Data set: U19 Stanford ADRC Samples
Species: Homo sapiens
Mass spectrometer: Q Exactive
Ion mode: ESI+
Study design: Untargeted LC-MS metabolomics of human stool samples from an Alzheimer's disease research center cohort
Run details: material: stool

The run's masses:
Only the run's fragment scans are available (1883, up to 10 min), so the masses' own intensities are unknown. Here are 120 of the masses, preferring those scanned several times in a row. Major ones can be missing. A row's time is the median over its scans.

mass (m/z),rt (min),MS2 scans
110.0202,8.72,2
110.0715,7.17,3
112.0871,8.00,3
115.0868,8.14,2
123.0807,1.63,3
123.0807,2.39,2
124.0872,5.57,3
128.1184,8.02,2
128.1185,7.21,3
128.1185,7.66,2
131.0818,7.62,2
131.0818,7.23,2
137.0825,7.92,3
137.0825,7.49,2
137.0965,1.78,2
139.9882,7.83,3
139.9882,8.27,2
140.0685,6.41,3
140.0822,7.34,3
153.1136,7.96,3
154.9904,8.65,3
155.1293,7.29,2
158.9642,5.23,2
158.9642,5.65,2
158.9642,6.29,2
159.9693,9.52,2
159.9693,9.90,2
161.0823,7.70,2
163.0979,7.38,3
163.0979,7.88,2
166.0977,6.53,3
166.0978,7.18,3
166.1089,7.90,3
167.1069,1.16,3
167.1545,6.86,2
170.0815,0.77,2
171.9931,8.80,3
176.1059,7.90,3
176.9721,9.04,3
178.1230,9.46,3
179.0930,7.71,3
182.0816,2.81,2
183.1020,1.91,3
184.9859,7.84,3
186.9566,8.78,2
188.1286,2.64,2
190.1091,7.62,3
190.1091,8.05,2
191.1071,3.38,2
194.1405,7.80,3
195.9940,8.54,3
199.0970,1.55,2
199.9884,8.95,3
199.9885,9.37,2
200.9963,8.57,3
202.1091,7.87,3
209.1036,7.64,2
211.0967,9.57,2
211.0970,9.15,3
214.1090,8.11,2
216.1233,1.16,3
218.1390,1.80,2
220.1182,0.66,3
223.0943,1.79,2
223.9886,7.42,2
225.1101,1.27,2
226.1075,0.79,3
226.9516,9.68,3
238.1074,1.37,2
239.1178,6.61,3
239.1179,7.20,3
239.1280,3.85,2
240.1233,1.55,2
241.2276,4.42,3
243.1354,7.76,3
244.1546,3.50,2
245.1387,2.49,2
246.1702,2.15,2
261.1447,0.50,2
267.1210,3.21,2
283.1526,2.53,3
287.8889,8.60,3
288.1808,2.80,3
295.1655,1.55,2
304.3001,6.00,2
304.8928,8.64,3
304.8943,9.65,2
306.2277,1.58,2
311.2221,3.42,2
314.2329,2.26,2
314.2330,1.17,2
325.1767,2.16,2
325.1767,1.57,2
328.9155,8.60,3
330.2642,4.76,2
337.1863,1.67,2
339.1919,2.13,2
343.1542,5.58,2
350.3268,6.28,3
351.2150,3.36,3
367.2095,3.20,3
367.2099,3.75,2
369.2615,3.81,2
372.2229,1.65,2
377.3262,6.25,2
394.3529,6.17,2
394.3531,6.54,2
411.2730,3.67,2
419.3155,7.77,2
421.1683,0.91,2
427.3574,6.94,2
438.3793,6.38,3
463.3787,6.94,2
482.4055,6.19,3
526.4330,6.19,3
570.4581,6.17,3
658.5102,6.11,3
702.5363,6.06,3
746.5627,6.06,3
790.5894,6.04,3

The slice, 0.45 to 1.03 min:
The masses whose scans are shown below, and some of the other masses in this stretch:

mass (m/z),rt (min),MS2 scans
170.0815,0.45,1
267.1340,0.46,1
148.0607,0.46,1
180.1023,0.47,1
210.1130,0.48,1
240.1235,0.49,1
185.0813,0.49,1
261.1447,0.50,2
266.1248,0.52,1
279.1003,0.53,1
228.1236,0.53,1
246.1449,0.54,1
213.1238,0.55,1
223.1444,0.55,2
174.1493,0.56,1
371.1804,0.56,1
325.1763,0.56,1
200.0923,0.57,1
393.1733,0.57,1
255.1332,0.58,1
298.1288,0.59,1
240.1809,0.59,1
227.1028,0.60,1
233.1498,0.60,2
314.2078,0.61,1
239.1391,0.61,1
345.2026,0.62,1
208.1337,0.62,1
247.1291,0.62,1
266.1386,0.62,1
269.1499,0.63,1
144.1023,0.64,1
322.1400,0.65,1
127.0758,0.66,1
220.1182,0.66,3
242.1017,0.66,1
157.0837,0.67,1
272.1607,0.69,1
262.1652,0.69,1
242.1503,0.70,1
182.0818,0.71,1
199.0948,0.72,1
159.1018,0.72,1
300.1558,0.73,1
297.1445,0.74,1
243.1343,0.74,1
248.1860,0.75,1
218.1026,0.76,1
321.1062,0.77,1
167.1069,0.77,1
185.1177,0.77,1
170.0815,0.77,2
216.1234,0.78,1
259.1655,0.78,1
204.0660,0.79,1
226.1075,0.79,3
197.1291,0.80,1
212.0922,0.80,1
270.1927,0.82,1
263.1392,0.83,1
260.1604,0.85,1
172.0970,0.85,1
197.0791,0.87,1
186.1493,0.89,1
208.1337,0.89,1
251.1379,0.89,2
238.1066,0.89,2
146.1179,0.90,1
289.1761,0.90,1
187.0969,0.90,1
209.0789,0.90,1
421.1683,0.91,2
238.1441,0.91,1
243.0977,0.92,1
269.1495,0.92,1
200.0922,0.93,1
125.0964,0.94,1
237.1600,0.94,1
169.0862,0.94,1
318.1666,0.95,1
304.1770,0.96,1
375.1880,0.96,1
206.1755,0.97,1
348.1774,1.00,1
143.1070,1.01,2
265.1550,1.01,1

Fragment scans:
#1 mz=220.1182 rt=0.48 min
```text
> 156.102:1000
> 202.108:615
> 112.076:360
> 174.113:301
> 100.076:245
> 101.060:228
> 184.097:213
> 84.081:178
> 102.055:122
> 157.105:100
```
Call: Likely formula C9H17NO5 ([M+H]+, ion C9H18NO5+).
Fragment ions: m/z 202.108 C9H16NO4+; m/z 184.097 C9H14NO3+; m/z 174.113 C8H16NO3+; m/z 156.102 C8H14NO2+; m/z 112.076 C6H10NO+; m/z 102.055 C4H8NO2+; m/z 101.060 C5H9O2+; m/z 100.076 C5H10NO+; m/z 84.081 C5H10N+

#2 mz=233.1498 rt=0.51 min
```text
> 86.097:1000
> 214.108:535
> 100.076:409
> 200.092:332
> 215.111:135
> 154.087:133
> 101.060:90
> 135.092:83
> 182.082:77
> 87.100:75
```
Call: Composition C10H21N2O4+; not identified further. Likely class: Carboxylic acids and derivatives.
Fragment ions: m/z 154.087 C8H12NO2+; m/z 135.092 C8H11N2+; m/z 101.060 C5H9O2+; m/z 100.076 C5H10NO+; m/z 86.097 C5H12N+

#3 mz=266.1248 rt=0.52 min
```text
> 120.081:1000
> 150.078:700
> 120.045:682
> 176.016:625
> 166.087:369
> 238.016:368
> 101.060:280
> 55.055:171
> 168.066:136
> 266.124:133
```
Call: Likely formula C11H15N5O3 ([M+H]+, ion C11H16N5O3+).
Fragment ions: m/z 266.124 precursor; m/z 168.066 C8H10NO3+; m/z 166.087 C9H12NO2+; m/z 150.078 C6H8N5+; m/z 120.081 C8H10N+; m/z 120.045 C7H6NO+; m/z 101.060 C5H9O2+; m/z 55.055 C4H7+
Ranked candidates for C11H15N5O3 [M+H]+: N6-Methyl-deoxyadenosine, CNc1ncnc2c1ncn2C1CC(O)C(CO)O1 0.14; other 0.86

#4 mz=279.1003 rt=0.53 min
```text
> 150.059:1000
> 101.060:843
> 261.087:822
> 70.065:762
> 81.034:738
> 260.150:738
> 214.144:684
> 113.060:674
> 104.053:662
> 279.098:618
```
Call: Tentatively gamma-Glutamylmethionine, CSCCC(NC(=O)CCC(N)C(=O)O)C(=O)O or a related isomer (C10H18N2O5S, [M+H]+). Likely class: Carboxylic acids and derivatives. This scan alone may not settle the call.
Fragment ions: m/z 150.059 C5H12NO2S+; m/z 113.060 C6H9O2+; m/z 104.053 C4H10NS+; m/z 101.060 C5H9O2+; m/z 81.034 C5H5O+; m/z 70.065 C4H8N+
Ranked candidates for C10H18N2O5S [M+H]+: gamma-Glutamylmethionine, CSCCC(NC(=O)CCC(N)C(=O)O)C(=O)O 0.17; other 0.83

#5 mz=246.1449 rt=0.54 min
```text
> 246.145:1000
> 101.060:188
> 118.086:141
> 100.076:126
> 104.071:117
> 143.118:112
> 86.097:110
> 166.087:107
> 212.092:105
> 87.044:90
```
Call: Likely formula C10H19N3O4 ([M+H]+, ion C10H20N3O4+). Likely class: Carboxylic acids and derivatives.
Fragment ions: m/z 246.145 precursor; m/z 166.087 C9H12NO2+; m/z 143.118 C7H15N2O+; m/z 118.086 C5H12NO2+; m/z 104.071 C4H10NO2+; m/z 101.060 C5H9O2+; m/z 100.076 C5H10NO+; m/z 87.044 C4H7O2+; m/z 86.097 C5H12N+
Ranked candidates for C10H19N3O4 [M+H]+: Asparaginyl-Isoleucine, CCC(C)C(NC(=O)C(N)CC(N)=O)C(=O)O 0.06; Asn-Leu, CC(C)CC(NC(=O)C(N)CC(N)=O)C(=O)O 0.05; other 0.89

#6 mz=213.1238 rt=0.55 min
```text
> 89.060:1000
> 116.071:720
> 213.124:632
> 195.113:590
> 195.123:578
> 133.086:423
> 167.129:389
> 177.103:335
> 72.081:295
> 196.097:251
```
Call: Likely formula C10H16N2O3 ([M+H]+, ion C10H17N2O3+).
Fragment ions: m/z 213.124 precursor; m/z 196.097 C10H14NO3+; m/z 195.113 C10H15N2O2+; m/z 177.103 C10H13N2O+; m/z 133.086 C6H13O3+; m/z 116.071 C5H10NO2+; m/z 89.060 C4H9O2+; m/z 72.081 C4H10N+
Ranked candidates for C10H16N2O3 [M+H]+: OCCc1cnc(CCO)c(CCO)n1 (in silico) 0.13; other 0.87

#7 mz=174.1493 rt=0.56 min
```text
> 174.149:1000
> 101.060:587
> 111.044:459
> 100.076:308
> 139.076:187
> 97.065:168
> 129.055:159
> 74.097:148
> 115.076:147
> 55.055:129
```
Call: Likely formula C9H19NO2 ([M+H]+, ion C9H20NO2+).
Fragment ions: m/z 174.149 precursor; m/z 115.076 C6H11O2+; m/z 101.060 C5H9O2+; m/z 100.076 C5H10NO+; m/z 97.065 C6H9O+; m/z 74.097 C4H12N+; m/z 55.055 C4H7+

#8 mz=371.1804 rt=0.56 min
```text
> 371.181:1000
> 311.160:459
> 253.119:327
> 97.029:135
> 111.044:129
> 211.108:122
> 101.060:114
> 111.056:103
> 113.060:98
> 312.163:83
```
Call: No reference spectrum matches. Formula: undetermined. Neutral losses: C2H4O2 to 311.160. Fragments with one fitting formula: 113.060 C6H9O2+, 111.056 C5H7N2O+, 111.044 C6H7O2+, 101.060 C5H9O2+, 97.029 C5H5O2+.

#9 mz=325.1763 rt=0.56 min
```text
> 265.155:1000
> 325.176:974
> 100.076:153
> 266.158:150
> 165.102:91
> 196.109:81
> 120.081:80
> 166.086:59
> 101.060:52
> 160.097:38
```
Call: Ion formula probably C16H25N2O5+. This scan alone may not settle the call.
Fragment ions: m/z 325.176 precursor; m/z 265.155 C14H21N2O3+; m/z 166.086 C9H12NO2+; m/z 165.102 C9H13N2O+; m/z 120.081 C8H10N+; m/z 101.060 C5H9O2+; m/z 100.076 C5H10NO+

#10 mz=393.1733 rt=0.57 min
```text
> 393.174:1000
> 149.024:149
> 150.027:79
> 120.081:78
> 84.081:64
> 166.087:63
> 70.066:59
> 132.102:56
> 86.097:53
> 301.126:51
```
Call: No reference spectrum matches. Formula: undetermined. Fragments with one fitting formula: 132.102 C6H14NO2+, 120.081 C8H10N+, 86.097 C5H12N+, 84.081 C5H10N+, 70.066 C4H8N+.

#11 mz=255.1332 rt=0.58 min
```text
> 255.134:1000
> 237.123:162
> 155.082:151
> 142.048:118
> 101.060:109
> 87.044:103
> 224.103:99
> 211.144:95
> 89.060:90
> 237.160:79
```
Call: Ion formula probably C12H19N2O4+. This scan alone may not settle the call.
Fragment ions: m/z 255.134 precursor; m/z 237.123 C12H17N2O3+; m/z 211.144 C11H19N2O2+; m/z 155.082 C7H11N2O2+; m/z 101.060 C5H9O2+; m/z 89.060 C4H9O2+; m/z 87.044 C4H7O2+
Ranked candidates for C12H18N2O4 [M+H]+: Furosine, NC(CCCCNCC(=O)c1ccco1)C(=O)O 0.05; Pyridosine, Cc1cc(=O)c(O)cn1CCCCC(N)C(=O)O 0.03; pyrraline, NC(CCCCn1c(C=O)ccc1CO)C(=O)O 0.03; other 0.89

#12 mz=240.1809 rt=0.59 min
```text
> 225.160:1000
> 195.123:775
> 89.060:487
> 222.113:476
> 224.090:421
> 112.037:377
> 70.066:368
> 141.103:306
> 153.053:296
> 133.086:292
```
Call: Composition C10H26NO5+; not identified further. This scan alone may not settle the call.

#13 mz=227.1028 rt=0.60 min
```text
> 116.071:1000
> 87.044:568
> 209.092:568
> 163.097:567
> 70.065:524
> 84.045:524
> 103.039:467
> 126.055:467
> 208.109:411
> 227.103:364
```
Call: Composition C10H15N2O4+; not identified further. Likely class: Carboxylic acids and derivatives.
Fragment ions: m/z 227.103 precursor; m/z 209.092 C10H13N2O3+; m/z 126.055 C6H8NO2+; m/z 116.071 C5H10NO2+; m/z 103.039 C4H7O3+; m/z 87.044 C4H7O2+; m/z 84.045 C4H6NO+; m/z 70.065 C4H8N+

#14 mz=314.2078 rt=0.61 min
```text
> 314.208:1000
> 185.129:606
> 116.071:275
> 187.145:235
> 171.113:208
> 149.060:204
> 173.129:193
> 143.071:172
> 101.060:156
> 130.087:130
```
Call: Ion formula probably C15H28N3O4+. This ion alone may not settle the call.
Fragment ions: m/z 314.208 precursor; m/z 187.145 C9H19N2O2+; m/z 185.129 C9H17N2O2+; m/z 173.129 C8H17N2O2+; m/z 171.113 C8H15N2O2+; m/z 149.060 C9H9O2+; m/z 143.071 C7H11O3+; m/z 130.087 C6H12NO2+; m/z 116.071 C5H10NO2+; m/z 101.060 C5H9O2+

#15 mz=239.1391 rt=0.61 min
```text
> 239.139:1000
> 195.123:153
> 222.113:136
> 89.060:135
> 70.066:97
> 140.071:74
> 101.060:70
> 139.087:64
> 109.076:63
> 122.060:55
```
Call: Ion formula probably C12H19N2O3+.
Fragment ions: m/z 239.139 precursor; m/z 222.113 C12H16NO3+; m/z 140.071 C7H10NO2+; m/z 139.087 C7H11N2O+; m/z 122.060 C7H8NO+; m/z 109.076 C6H9N2+; m/z 101.060 C5H9O2+; m/z 70.066 C4H8N+
Ranked candidates for C12H18N2O3 [M+H]+: Secobarbital, C=CCC1(C(C)CCC)C(O)=NC(=O)N=C1O 0.10; other 0.90

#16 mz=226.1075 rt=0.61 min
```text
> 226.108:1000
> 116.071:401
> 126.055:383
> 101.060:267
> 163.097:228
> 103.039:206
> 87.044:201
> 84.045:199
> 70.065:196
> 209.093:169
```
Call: Likely formula C11H15NO4 ([M+H]+, ion C11H16NO4+).
Fragment ions: m/z 226.108 precursor; m/z 126.055 C6H8NO2+; m/z 116.071 C5H10NO2+; m/z 103.039 C4H7O3+; m/z 101.060 C5H9O2+; m/z 87.044 C4H7O2+; m/z 84.045 C4H6NO+; m/z 70.065 C4H8N+

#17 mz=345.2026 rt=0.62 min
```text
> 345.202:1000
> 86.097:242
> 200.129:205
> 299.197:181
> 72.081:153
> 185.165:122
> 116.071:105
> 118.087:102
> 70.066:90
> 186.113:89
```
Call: Likely formula C16H28N2O6 ([M+H]+, ion C16H29N2O6+). Likely class: Carboxylic acids and derivatives.
Fragment ions: m/z 345.202 precursor; m/z 299.197 C15H27N2O4+; m/z 200.129 C10H18NO3+; m/z 186.113 C9H16NO3+; m/z 185.165 C10H21N2O+; m/z 118.087 C5H12NO2+; m/z 116.071 C5H10NO2+; m/z 86.097 C5H12N+; m/z 72.081 C4H10N+; m/z 70.066 C4H8N+
Ranked candidates for C16H28N2O6 [M+H]+: CC(C)C(NC(=O)CCCCC(=O)NC(C(=O)O)C(C)C)C(=O)O 0.23; other 0.77

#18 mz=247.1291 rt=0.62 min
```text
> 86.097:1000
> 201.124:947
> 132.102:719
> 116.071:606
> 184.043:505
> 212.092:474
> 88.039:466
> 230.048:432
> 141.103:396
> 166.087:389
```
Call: Likely formula C10H18N2O5 ([M+H]+, ion C10H19N2O5+). Likely class: Carboxylic acids and derivatives.
Fragment ions: m/z 212.092 C10H14NO4+; m/z 201.124 C9H17N2O3+; m/z 166.087 C9H12NO2+; m/z 141.103 C7H13N2O+; m/z 132.102 C6H14NO2+; m/z 116.071 C5H10NO2+; m/z 88.039 C3H6NO2+; m/z 86.097 C5H12N+
Ranked candidates for C10H18N2O5 [M+H]+: Asp-Ile, CCC(C)C(NC(=O)C(N)CC(=O)O)C(=O)O 0.09; aspartylleucine, CC(C)CC(NC(=O)C(N)CC(=O)O)C(=O)O 0.06; other 0.85

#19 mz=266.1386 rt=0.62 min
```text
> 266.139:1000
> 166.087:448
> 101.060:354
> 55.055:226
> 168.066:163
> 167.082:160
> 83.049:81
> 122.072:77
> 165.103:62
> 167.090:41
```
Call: Ion formula probably C14H20NO4+.
Fragment ions: m/z 266.139 precursor; m/z 168.066 C8H10NO3+; m/z 166.087 C9H12NO2+; m/z 101.060 C5H9O2+; m/z 83.049 C5H7O+; m/z 55.055 C4H7+

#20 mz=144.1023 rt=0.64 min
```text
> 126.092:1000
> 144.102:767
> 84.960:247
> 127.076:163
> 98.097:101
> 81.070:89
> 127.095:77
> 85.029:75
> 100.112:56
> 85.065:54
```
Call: Composition C7H14NO2+; not identified further.
Fragment ions: m/z 144.102 precursor; m/z 127.076 C7H11O2+; m/z 126.092 C7H12NO+; m/z 100.112 C6H14N+; m/z 98.097 C6H12N+; m/z 85.065 C5H9O+; m/z 85.029 C4H5O2+; m/z 81.070 C6H9+

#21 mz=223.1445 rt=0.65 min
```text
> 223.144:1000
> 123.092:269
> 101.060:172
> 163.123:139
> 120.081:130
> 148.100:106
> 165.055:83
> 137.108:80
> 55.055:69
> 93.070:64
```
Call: Ion formula probably C12H19N2O2+.
Fragment ions: m/z 223.144 precursor; m/z 163.123 C10H15N2+; m/z 148.100 C9H12N2+•; m/z 137.108 C8H13N2+; m/z 123.092 C7H11N2+; m/z 120.081 C8H10N+; m/z 101.060 C5H9O2+; m/z 93.070 C7H9+; m/z 55.055 C4H7+

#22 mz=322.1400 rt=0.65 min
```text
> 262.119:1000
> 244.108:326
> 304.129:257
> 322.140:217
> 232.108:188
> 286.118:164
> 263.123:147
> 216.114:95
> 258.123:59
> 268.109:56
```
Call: Likely formula C15H19N3O5 ([M+H]+, ion C15H20N3O5+).
Fragment ions: m/z 322.140 precursor; m/z 304.129 C15H18N3O4+; m/z 286.118 C15H16N3O3+; m/z 268.109 C15H14N3O2+; m/z 262.119 C13H16N3O3+; m/z 258.123 C14H16N3O2+; m/z 244.108 C13H14N3O2+; m/z 232.108 C12H14N3O2+; m/z 216.114 C12H14N3O+

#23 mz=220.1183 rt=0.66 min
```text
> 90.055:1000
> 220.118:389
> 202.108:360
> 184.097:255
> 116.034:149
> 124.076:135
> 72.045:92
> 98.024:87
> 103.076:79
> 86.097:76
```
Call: Neutral formula C9H17NO5 ([M+H]+); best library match pantothenic acid, SMILES C(=O)(O)CCNC(=O)C(O)C(C)(C)CO. (Organic oxygen compounds / Organooxygen compounds).
Fragment ions: m/z 220.118 precursor; m/z 202.108 C9H16NO4+; m/z 184.097 C9H14NO3+; m/z 124.076 C7H10NO+; m/z 116.034 C4H6NO3+ (piece *C(=O)NCCC(=O)O); m/z 103.076 C5H11O2+ (piece *C(O)C(C)(C)CO); m/z 98.024 C4H4NO2+; m/z 90.055 C3H8NO2+; m/z 86.097 C5H12N+; m/z 72.045 C3H6NO+

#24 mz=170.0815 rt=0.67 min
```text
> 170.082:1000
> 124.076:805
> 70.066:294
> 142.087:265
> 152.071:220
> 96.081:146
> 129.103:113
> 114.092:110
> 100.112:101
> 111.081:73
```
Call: Composition C8H12NO3+; not identified further.
Fragment ions: m/z 170.082 precursor; m/z 152.071 C8H10NO2+; m/z 142.087 C7H12NO2+; m/z 124.076 C7H10NO+; m/z 114.092 C6H12NO+; m/z 111.081 C7H11O+; m/z 96.081 C6H10N+; m/z 70.066 C4H8N+

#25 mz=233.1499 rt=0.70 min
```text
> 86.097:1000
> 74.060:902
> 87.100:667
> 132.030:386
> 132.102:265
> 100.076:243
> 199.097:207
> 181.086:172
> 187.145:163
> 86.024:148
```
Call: Likely formula C10H20N2O4 ([M+H]+, ion C10H21N2O4+). Likely class: Carboxylic acids and derivatives.
Fragment ions: m/z 187.145 C9H19N2O2+; m/z 132.102 C6H14NO2+; m/z 132.030 C4H6NO4+; m/z 100.076 C5H10NO+; m/z 86.097 C5H12N+; m/z 86.024 C3H4NO2+; m/z 74.060 C3H8NO+
Ranked candidates for C10H20N2O4 [M+H]+: Thr-Ile, CCC(C)C(NC(=O)C(N)C(C)O)C(=O)O 0.07; Threonylleucine, CC(C)CC(NC(=O)C(N)C(C)O)C(=O)O 0.05; other 0.88

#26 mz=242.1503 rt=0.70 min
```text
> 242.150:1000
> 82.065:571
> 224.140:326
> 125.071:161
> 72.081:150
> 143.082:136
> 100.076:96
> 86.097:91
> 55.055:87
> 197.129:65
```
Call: Composition C11H20N3O3+; not identified further.
Fragment ions: m/z 242.150 precursor; m/z 224.140 C11H18N3O2+; m/z 197.129 C10H17N2O2+; m/z 143.082 C6H11N2O2+; m/z 125.071 C6H9N2O+; m/z 100.076 C5H10NO+; m/z 86.097 C5H12N+; m/z 82.065 C5H8N+; m/z 72.081 C4H10N+; m/z 55.055 C4H7+

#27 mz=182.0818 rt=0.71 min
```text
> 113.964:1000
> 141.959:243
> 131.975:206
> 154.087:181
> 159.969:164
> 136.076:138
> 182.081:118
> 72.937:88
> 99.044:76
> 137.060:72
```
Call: Composition C9H12NO3+; not identified further. Much of the strong signal is not assigned to this ion.

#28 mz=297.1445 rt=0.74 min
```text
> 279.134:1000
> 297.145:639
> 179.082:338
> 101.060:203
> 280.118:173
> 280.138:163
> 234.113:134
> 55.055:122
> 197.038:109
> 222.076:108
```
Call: Formula C14H20N2O5 ([M+H]+), rings plus double bonds: 6. No structure assigned.
Fragment ions: m/z 297.145 precursor; m/z 280.118 C14H18NO5+; m/z 279.134 C14H19N2O4+; m/z 234.113 C13H16NO3+; m/z 222.076 C11H12NO4+; m/z 179.082 C9H11N2O2+; m/z 101.060 C5H9O2+; m/z 55.055 C4H7+

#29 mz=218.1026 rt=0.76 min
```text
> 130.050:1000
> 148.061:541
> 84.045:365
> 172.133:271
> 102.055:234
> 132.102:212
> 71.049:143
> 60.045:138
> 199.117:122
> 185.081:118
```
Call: Likely formula C9H15NO5 ([M+H]+, ion C9H16NO5+). Likely class: Carboxylic acids and derivatives.
Fragment ions: m/z 148.061 C5H10NO4+; m/z 132.102 C6H14NO2+; m/z 130.050 C5H8NO3+; m/z 102.055 C4H8NO2+; m/z 84.045 C4H6NO+; m/z 71.049 C4H7O+; m/z 60.045 C2H6NO+
Ranked candidates for C9H15NO5 [M+H]+: 2-(butanoylamino)pentanedioic acid, CCCC(=O)NC(CCC(=O)O)C(=O)O 0.45; other 0.55

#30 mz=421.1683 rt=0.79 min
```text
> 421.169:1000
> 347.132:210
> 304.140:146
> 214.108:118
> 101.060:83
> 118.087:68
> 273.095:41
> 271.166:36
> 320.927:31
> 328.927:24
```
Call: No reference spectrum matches. Formula: undetermined. Fragments with one fitting formula: 118.087 C5H12NO2+, 101.060 C5H9O2+.

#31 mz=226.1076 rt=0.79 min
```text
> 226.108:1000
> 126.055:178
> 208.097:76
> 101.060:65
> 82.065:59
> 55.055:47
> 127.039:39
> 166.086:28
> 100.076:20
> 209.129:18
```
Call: Likely formula C11H15NO4 ([M+H]+, ion C11H16NO4+).
Fragment ions: m/z 226.108 precursor; m/z 208.097 C11H14NO3+; m/z 166.086 C9H12NO2+; m/z 127.039 C6H7O3+; m/z 126.055 C6H8NO2+; m/z 101.060 C5H9O2+; m/z 100.076 C5H10NO+; m/z 82.065 C5H8N+; m/z 55.055 C4H7+

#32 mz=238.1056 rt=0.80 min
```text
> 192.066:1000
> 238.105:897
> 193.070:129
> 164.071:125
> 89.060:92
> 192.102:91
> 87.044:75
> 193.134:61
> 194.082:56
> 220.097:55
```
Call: Ion formula probably C10H17NNaO4+. This ion alone may not settle the call.

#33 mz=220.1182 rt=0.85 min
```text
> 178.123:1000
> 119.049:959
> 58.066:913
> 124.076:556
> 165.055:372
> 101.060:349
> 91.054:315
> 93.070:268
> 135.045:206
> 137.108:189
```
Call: Likely formula C9H17NO5 ([M+H]+, ion C9H18NO5+). This scan alone may not settle the call.
Fragment ions: m/z 135.045 C8H7O2+; m/z 124.076 C7H10NO+; m/z 119.049 C8H7O+; m/z 101.060 C5H9O2+; m/z 93.070 C7H9+; m/z 91.054 C7H7+; m/z 58.066 C3H8N+

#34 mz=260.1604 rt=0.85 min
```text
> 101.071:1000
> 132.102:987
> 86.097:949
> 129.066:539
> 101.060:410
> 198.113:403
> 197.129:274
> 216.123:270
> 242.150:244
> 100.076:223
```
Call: Likely formula C11H21N3O4 ([M+H]+, ion C11H22N3O4+). Likely class: Carboxylic acids and derivatives.
Fragment ions: m/z 242.150 C11H20N3O3+; m/z 216.123 C10H18NO4+; m/z 198.113 C10H16NO3+; m/z 197.129 C10H17N2O2+; m/z 132.102 C6H14NO2+; m/z 129.066 C5H9N2O2+; m/z 101.071 C4H9N2O+; m/z 101.060 C5H9O2+; m/z 100.076 C5H10NO+; m/z 86.097 C5H12N+

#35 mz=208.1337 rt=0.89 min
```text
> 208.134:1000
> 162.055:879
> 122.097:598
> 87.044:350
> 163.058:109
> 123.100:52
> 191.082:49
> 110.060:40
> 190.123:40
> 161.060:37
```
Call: Composition C12H18NO2+; not identified further. This scan alone may not settle the call.

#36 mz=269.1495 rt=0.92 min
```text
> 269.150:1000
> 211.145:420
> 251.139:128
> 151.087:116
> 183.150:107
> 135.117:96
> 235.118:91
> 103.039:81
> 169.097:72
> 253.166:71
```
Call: Ion formula probably C13H21N2O4+.
Fragment ions: m/z 269.150 precursor; m/z 251.139 C13H19N2O3+; m/z 211.145 C11H19N2O2+; m/z 183.150 C10H19N2O+; m/z 169.097 C8H13N2O2+; m/z 151.087 C8H11N2O+; m/z 135.117 C10H15+; m/z 103.039 C4H7O3+

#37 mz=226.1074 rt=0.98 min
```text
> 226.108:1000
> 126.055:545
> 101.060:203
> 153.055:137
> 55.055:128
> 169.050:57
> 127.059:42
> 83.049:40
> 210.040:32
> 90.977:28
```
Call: Likely formula C11H15NO4 ([M+H]+, ion C11H16NO4+).
Fragment ions: m/z 226.108 precursor; m/z 169.050 C8H9O4+; m/z 153.055 C8H9O3+; m/z 126.055 C6H8NO2+; m/z 101.060 C5H9O2+; m/z 83.049 C5H7O+; m/z 55.055 C4H7+
Ranked candidates for C11H15NO4 [M+H]+: 5-(3-hydroxy-2-methyl-4-oxo-1-pyridinyl)pentanoic acid, Cc1c(O)c(=O)ccn1CCCCC(=O)O 0.25; Cc1cc(O)cc(=O)n1CCCCC(=O)O (in silico) 0.04; other 0.71

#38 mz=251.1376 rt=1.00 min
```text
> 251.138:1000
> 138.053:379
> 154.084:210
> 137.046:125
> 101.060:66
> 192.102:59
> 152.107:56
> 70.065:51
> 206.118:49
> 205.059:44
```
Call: Likely formula C11H20N2O3 ([M+Na]+, ion C11H20N2NaO3+). Likely class: Carboxylic acids and derivatives. This ion alone may not settle the call.
Fragment ions: m/z 251.138 precursor; m/z 192.102 C11H14NO2+; m/z 154.084 C6H13NNaO2+; m/z 152.107 C9H14NO+; m/z 138.053 C5H9NNaO2+; m/z 101.060 C5H9O2+; m/z 70.065 C4H8N+

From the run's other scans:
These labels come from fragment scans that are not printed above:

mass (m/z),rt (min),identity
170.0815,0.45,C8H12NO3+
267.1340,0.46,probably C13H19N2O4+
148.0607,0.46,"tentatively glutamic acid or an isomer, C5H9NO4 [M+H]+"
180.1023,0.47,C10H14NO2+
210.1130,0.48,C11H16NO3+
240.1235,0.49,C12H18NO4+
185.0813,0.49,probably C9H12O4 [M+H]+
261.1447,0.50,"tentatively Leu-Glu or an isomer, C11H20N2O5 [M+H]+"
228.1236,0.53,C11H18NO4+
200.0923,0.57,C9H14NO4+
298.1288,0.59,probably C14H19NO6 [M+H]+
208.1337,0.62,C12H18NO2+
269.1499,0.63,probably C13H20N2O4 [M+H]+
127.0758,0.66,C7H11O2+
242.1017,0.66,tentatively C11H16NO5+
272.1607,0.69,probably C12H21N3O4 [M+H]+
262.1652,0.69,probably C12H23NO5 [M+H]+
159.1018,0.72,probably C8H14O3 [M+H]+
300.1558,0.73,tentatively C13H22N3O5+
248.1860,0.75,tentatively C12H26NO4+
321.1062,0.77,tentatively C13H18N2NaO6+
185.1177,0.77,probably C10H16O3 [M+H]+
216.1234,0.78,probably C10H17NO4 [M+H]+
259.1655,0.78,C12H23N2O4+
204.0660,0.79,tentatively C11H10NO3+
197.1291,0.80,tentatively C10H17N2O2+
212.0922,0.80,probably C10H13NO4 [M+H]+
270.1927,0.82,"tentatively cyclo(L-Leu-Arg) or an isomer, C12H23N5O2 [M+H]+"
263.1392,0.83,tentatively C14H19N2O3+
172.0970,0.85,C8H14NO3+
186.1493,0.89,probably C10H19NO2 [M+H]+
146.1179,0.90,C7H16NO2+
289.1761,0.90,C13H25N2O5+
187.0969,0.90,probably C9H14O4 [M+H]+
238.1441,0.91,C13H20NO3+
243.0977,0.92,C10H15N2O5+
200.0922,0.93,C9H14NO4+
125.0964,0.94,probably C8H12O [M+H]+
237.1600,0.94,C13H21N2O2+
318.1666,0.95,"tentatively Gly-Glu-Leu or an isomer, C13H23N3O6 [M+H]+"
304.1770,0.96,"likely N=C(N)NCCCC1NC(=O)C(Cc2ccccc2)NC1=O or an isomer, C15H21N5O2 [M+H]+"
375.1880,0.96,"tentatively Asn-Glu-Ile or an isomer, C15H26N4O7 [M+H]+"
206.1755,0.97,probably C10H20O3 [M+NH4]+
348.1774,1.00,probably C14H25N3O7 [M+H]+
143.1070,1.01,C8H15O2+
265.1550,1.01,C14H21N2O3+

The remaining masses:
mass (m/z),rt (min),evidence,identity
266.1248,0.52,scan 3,probably C11H15N5O3 [M+H]+
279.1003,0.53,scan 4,"tentatively gamma-Glutamylmethionine or an isomer, C10H18N2O5S [M+H]+"
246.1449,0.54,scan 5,probably C10H19N3O4 [M+H]+
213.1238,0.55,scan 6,probably C10H16N2O3 [M+H]+
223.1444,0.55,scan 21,tentatively C12H19N2O2+
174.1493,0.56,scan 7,probably C9H19NO2 [M+H]+
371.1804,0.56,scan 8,unknown
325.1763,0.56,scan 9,tentatively C16H25N2O5+
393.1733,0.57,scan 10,unknown
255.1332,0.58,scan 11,tentatively C12H19N2O4+
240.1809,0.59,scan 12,probably C10H26NO5+
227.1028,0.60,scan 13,C10H15N2O4+
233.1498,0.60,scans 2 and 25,probably C10H20N2O4 [M+H]+
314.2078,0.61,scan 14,tentatively C15H28N3O4+
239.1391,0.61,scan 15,tentatively C12H19N2O3+
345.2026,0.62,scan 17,probably C16H28N2O6 [M+H]+
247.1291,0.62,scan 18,probably C10H18N2O5 [M+H]+
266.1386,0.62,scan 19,tentatively C14H20NO4+
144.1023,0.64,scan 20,C7H14NO2+
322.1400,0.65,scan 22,probably C15H19N3O5 [M+H]+
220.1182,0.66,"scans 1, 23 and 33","putatively pantothenic acid, C9H17NO5 [M+H]+"
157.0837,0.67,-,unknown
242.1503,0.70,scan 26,C11H20N3O3+
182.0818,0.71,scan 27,probably C9H12NO3+ (the spectrum may be mixed)
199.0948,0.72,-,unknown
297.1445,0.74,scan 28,probably C14H20N2O5 [M+H]+
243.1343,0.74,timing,probably [M+NH4]+ of the molecule that gives 226.1075 (C11H15NO4)
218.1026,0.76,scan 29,probably C9H15NO5 [M+H]+
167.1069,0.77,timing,probably [M+H-H2O]+ of the molecule that gives 185.1177 (C10H16O3)
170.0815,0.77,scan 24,C8H12NO3+
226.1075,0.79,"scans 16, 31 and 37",probably C11H15NO4 [M+H]+
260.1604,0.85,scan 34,probably C11H21N3O4 [M+H]+
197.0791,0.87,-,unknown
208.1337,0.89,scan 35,probably C12H18NO2+
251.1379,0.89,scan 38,probably C11H20N2O3 [M+Na]+
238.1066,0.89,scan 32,tentatively C10H17NNaO4+
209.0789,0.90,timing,probably [M+Na]+ of the molecule that gives 187.0969 (C9H14O4)
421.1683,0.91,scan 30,unknown
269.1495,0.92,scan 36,tentatively C13H21N2O4+
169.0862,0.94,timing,probably [M+H-H2O]+ of the molecule that gives 187.0969 (C9H14O4)

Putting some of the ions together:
- At 0.77 min, 2 masses probably come from one molecule, C10H16O3: 185.1177 [M+H]+ and 167.1069 [M+H-H2O]+.
- At 0.79 min, 2 masses probably come from one molecule, C11H15NO4: 226.1075 [M+H]+ and 243.1343 [M+NH4]+.
- At 0.90 min, 3 masses probably come from one molecule, C9H14O4: 187.0969 [M+H]+, 209.0789 [M+Na]+ and 169.0862 [M+H-H2O]+.